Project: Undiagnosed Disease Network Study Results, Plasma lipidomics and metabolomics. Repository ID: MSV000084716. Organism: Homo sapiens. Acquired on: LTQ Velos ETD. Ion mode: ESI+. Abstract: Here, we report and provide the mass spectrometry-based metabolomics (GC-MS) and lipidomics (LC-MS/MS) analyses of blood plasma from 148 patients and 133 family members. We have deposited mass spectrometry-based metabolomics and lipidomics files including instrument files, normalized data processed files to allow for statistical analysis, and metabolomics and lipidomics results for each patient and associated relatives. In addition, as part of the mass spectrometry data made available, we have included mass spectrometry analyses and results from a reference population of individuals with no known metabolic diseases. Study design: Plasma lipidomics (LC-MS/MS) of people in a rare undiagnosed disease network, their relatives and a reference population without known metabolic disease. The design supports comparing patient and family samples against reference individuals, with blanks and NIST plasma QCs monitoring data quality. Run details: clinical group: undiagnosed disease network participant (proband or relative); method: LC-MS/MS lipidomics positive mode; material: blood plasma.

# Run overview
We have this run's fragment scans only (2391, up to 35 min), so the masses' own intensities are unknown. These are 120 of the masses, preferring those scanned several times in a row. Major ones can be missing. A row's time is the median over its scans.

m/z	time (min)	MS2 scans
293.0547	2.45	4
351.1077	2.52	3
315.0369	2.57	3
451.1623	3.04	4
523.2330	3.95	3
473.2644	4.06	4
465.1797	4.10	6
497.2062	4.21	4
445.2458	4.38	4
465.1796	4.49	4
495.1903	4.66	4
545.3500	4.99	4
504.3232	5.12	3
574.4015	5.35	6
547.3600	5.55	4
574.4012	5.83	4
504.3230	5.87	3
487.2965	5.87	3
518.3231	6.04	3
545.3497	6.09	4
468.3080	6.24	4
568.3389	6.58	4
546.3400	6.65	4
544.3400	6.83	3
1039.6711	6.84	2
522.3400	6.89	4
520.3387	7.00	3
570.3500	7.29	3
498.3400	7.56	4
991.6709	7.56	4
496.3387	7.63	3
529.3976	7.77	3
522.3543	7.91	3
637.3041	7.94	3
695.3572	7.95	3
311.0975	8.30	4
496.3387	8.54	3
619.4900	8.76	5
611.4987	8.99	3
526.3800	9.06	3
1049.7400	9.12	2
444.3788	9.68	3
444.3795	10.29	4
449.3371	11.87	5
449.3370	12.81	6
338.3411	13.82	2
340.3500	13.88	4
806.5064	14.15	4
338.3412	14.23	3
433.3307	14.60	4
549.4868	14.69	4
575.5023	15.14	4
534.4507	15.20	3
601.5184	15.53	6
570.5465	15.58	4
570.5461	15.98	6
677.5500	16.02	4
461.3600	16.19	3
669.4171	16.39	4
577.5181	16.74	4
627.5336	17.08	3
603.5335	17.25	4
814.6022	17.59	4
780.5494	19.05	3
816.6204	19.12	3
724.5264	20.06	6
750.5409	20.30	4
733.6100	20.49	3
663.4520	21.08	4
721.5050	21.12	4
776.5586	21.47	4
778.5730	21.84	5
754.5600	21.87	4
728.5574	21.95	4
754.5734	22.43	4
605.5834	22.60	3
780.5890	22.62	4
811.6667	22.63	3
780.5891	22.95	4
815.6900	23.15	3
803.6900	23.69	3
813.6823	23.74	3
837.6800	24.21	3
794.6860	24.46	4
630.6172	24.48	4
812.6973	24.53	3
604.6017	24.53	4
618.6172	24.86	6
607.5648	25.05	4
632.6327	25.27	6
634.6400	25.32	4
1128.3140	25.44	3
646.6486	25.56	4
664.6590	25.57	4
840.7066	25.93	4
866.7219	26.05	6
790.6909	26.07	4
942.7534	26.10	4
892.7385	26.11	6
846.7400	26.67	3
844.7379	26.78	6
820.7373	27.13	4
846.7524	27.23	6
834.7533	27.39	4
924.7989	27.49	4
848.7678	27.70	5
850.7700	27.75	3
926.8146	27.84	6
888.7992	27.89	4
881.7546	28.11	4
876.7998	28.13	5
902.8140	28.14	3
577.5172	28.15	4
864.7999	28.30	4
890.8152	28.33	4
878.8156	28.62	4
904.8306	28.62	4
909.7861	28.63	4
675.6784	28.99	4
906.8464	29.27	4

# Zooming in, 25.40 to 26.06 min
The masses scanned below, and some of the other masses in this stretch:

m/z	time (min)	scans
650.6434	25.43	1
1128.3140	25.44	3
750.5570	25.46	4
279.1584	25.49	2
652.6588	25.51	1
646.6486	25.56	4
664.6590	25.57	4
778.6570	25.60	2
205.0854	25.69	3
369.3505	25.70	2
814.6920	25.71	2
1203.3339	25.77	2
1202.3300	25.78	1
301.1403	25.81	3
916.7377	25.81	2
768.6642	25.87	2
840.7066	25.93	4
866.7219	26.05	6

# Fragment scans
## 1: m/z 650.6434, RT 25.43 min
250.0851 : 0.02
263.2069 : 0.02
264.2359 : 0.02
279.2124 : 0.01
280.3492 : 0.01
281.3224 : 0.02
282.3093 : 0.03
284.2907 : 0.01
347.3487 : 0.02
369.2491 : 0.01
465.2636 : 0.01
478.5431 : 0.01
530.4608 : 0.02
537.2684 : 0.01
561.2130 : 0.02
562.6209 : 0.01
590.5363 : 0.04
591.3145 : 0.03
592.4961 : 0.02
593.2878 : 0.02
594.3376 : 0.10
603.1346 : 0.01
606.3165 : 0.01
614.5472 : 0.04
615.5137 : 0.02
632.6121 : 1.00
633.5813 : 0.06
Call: A weak lead: Cer 42:0;O3, C42H85NO4, [M+H-H2O]+. Estimated probability 0.59.

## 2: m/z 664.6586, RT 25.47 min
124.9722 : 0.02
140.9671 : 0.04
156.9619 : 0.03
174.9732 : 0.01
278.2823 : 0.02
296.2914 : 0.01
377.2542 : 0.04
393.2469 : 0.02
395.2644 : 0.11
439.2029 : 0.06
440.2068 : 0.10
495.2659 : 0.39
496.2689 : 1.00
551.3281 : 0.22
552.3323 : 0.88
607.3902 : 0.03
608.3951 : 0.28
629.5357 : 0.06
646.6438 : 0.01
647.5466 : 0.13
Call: Tentative composition C43H86NO3+. Some main peaks are unassigned, so the spectrum may be mixed.

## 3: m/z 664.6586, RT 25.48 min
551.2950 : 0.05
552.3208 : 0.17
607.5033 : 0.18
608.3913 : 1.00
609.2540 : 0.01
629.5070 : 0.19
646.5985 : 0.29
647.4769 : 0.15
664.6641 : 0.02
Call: The ion is C43H86NO3+. A better scan would help confirm this. Some main peaks are unassigned, so the spectrum may be mixed.

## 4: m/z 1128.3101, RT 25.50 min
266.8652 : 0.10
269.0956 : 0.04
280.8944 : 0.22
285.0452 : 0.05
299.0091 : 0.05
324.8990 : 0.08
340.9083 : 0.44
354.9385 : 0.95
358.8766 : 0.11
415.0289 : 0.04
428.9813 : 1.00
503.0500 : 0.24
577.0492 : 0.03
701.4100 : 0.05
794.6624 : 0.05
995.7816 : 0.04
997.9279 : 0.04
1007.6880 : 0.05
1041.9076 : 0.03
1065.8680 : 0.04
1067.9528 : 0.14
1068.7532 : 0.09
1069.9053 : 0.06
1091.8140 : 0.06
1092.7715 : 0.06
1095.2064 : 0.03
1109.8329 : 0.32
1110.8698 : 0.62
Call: Reads as siloxane background ion. A better scan would help confirm this. Estimated probability 0.93.

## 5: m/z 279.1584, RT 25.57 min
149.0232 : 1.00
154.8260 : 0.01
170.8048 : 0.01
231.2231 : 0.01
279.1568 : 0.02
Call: C16H23O4+; most likely C16H22O4 as [M+H]+. No structure assigned. Estimated probability 0.82. Class: Benzene and substituted derivatives.
Structure candidates for C16H22O4 [M+H]+, most likely first: Dibutyl phthalate, CCCCOC(=O)c1ccccc1C(=O)OCCCC: 0.27; Octyl hydrogen phthalate, CCCCCCCCOC(=O)c1ccccc1C(=O)O: 0.06; Diisobutyl phthalate, CC(C)COC(=O)c1ccccc1C(=O)OCC(C)C: 0.06; other: 0.61
Fragment ions: m/z 279.1568 precursor; m/z 149.0232 C8H5O3+ loss of C8H18O

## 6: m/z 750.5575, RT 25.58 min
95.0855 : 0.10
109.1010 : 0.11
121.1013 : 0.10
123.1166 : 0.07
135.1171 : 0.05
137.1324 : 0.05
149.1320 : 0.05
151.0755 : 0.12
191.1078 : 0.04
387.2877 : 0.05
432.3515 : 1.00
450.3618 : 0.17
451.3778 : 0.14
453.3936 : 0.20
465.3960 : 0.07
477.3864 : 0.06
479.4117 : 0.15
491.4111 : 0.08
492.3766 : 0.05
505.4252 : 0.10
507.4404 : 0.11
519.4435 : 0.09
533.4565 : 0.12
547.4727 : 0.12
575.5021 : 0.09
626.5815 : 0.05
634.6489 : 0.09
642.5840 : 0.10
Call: Small ions: 151.0755 C9H11O2+, 149.1320 C11H17+, 135.1171 C10H15+, 123.1166 C9H15+, 121.1013 C9H13+, 109.1010 C8H13+, 95.0855 C7H11+.

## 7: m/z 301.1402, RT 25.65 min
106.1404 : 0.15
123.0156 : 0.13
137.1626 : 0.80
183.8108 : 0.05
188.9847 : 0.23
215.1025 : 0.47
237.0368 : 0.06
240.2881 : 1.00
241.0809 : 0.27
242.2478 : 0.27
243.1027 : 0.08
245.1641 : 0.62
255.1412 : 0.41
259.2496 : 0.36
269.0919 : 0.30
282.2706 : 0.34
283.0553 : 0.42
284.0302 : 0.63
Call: Tentative composition C16H22NaO4+. A better scan would help confirm this.

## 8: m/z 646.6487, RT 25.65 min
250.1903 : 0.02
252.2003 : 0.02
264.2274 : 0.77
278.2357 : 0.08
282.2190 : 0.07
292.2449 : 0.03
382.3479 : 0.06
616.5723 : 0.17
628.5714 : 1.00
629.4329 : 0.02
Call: Tentative composition C43H84NO2+. A better scan would help confirm this. Some main peaks are unassigned, so the spectrum may be mixed.

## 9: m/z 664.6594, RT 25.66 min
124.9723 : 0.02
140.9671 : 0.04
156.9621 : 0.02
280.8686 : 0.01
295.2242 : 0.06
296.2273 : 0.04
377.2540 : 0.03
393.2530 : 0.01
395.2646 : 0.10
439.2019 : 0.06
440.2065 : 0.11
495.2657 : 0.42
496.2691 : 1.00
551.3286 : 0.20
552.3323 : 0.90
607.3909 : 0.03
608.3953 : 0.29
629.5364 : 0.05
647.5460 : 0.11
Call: Tentative composition C43H86NO3+. Some main peaks are unassigned, so the spectrum may be mixed.

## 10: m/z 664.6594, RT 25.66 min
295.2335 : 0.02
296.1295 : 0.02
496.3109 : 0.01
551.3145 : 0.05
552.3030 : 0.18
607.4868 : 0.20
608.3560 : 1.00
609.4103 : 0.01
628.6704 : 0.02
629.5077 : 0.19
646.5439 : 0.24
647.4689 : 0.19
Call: The ion is C43H86NO3+. A better scan would help confirm this. Some main peaks are unassigned, so the spectrum may be mixed.

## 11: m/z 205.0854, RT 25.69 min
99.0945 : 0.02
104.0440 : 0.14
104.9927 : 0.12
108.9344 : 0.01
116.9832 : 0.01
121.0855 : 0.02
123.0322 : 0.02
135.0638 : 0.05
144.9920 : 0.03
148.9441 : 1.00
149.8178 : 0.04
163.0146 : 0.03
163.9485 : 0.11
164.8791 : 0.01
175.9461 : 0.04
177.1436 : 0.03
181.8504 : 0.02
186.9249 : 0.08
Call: Tentative composition C12H13O3+. A better scan would help confirm this. Some main peaks are unassigned, so the spectrum may be mixed.

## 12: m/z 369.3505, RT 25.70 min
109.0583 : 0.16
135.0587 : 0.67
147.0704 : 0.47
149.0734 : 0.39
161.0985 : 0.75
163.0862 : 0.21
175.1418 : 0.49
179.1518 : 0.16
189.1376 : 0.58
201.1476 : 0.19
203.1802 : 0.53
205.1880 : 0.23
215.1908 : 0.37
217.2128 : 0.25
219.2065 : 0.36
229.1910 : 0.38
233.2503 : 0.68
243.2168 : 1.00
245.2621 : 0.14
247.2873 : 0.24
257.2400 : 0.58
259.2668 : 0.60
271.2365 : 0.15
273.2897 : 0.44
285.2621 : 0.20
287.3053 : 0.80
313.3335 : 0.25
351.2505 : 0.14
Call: Tentative composition C27H45+. A better scan would help confirm this. Some main peaks are unassigned, so the spectrum may be mixed.

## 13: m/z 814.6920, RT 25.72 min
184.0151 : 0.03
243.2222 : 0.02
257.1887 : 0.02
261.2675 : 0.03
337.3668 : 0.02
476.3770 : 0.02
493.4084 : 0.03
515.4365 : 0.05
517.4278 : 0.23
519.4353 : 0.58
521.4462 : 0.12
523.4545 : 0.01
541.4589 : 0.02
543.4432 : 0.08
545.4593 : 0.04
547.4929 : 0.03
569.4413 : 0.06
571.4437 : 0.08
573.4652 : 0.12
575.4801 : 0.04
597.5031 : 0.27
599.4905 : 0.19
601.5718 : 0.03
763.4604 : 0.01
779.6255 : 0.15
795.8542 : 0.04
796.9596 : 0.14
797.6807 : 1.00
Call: Tentative composition C51H92NO6+. Some main peaks are unassigned, so the spectrum may be mixed.

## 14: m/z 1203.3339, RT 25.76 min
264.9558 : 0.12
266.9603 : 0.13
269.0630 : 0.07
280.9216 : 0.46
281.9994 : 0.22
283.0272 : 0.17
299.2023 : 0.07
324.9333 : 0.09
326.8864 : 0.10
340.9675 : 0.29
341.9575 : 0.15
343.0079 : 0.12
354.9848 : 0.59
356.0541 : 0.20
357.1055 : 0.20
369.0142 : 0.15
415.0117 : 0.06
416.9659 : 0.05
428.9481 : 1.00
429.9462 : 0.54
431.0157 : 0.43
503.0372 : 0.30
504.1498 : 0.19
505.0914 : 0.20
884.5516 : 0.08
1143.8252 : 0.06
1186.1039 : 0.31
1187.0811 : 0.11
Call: Reads as siloxane background ion. A better scan would help confirm this. Estimated probability 0.93.

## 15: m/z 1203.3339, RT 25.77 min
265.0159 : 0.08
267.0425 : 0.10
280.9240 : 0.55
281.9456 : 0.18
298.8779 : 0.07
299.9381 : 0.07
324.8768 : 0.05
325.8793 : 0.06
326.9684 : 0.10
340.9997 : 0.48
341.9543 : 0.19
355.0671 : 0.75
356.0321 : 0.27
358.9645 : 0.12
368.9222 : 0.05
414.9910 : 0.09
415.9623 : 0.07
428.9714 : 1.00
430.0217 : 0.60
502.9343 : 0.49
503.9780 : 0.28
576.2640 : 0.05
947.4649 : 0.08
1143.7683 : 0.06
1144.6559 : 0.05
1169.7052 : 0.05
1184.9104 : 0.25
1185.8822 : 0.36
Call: Reads as siloxane background ion. A better scan would help confirm this. Estimated probability 0.93.

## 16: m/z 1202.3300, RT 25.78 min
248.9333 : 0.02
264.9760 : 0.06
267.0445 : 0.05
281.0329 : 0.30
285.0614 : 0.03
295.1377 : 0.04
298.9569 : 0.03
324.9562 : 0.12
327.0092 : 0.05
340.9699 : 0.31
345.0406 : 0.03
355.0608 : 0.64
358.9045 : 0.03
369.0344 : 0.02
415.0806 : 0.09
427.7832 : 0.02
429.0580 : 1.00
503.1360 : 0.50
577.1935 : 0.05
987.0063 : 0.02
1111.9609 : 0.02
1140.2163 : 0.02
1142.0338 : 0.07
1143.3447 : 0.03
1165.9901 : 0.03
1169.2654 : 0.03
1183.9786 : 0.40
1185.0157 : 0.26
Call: Reads as siloxane background ion. A better scan would help confirm this. Estimated probability 0.93.

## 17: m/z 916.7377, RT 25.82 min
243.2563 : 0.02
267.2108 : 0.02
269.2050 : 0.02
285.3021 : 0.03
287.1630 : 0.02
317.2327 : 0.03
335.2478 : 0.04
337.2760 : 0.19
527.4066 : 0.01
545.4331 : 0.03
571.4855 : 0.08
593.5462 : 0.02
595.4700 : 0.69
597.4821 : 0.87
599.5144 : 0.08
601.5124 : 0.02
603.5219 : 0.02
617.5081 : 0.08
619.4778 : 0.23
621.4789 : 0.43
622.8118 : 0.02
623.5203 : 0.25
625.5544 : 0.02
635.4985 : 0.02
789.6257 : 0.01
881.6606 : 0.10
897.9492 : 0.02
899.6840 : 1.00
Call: The ion is C59H98NO6+.

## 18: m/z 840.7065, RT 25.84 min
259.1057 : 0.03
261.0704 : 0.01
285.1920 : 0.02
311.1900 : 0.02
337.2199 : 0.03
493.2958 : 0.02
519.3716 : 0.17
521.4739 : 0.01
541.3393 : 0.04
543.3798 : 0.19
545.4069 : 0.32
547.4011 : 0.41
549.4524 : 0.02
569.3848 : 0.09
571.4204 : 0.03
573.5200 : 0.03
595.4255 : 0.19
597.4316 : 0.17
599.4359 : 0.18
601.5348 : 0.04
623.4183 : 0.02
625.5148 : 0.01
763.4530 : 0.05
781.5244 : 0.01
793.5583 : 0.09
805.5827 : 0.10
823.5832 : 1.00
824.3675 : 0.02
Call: Tentative composition C53H94NO6+. Some main peaks are unassigned, so the spectrum may be mixed.

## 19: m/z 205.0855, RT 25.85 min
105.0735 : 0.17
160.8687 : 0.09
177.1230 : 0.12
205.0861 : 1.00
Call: Tentative composition C12H13O3+. A better scan would help confirm this.

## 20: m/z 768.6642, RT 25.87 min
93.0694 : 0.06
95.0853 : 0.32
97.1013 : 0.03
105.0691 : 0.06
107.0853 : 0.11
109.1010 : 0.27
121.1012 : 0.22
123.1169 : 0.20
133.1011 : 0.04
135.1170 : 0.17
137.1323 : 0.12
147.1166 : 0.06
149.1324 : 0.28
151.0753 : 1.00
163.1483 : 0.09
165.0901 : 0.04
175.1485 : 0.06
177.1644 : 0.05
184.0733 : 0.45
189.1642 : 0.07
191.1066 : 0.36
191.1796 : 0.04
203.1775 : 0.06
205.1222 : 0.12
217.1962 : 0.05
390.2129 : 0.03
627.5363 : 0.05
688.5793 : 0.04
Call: Small ions: 163.1483 C12H19+, 149.1324 C11H17+, 147.1166 C11H15+, 137.1323 C10H17+, 135.1170 C10H15+, 123.1169 C9H15+, 121.1012 C9H13+, 109.1010 C8H13+, 107.0853 C8H11+, 95.0853 C7H11+, 93.0694 C7H9+.

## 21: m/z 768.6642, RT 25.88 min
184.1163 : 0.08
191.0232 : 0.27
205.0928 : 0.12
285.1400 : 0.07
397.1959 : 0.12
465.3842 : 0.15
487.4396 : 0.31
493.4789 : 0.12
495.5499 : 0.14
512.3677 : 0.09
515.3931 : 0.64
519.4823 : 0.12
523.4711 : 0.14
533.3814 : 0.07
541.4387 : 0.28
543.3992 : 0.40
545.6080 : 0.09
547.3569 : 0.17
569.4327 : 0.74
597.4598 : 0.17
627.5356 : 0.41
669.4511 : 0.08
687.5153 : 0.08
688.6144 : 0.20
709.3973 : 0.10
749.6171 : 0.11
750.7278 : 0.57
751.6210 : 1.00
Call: Tentative composition C53H86NO2+. A better scan would help confirm this.

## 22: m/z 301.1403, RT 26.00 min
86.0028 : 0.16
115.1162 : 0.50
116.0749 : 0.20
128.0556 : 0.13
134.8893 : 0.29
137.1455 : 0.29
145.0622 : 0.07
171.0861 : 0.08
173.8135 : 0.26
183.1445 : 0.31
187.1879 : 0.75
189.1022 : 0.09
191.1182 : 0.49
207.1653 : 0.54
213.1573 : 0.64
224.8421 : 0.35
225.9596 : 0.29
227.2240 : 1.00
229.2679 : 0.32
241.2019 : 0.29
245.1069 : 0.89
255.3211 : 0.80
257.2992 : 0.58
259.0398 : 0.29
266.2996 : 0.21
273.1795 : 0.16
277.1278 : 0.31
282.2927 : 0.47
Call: Tentative composition C16H22NaO4+. A better scan would help confirm this.

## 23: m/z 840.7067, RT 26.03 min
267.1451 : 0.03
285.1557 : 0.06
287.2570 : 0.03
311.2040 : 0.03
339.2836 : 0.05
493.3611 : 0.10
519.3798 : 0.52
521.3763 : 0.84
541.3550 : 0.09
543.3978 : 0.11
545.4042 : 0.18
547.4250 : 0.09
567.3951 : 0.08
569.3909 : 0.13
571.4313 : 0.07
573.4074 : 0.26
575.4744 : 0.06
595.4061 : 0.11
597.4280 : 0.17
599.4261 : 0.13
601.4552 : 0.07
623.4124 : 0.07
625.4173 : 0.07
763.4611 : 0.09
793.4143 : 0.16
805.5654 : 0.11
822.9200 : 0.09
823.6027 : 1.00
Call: Tentative composition C53H94NO6+. Some main peaks are unassigned, so the spectrum may be mixed.

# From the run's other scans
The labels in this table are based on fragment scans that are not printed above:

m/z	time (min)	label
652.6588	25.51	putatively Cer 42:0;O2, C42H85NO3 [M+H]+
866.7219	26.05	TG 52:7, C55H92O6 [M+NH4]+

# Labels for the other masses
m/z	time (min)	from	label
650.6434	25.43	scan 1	tentatively Cer 42:0;O3, C42H85NO4 [M+H-H2O]+
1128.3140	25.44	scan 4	probably a siloxane background ion
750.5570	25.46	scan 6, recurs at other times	unknown (perhaps background, or a peak's tail)
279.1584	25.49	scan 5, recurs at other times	probably C16H22O4 [M+H]+ (perhaps background, or a peak's tail)
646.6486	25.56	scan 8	tentatively C43H84NO2+ (the spectrum may be mixed)
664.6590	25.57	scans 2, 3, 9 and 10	tentatively C43H86NO3+ (the spectrum may be mixed)
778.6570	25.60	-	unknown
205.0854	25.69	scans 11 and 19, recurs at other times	tentatively C12H13O3+ (the spectrum may be mixed) (perhaps background, or a peak's tail)
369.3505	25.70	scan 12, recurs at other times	tentatively C27H45+ (the spectrum may be mixed) (perhaps background, or a peak's tail)
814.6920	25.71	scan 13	tentatively C51H92NO6+ (the spectrum may be mixed)
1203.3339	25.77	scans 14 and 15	probably a siloxane background ion
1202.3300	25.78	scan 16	probably a siloxane background ion
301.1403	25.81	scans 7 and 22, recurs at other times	tentatively C16H22NaO4+ (perhaps background, or a peak's tail)
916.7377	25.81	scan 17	probably C59H98NO6+
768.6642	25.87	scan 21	tentatively C53H86NO2+
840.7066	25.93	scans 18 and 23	tentatively C53H94NO6+ (the spectrum may be mixed)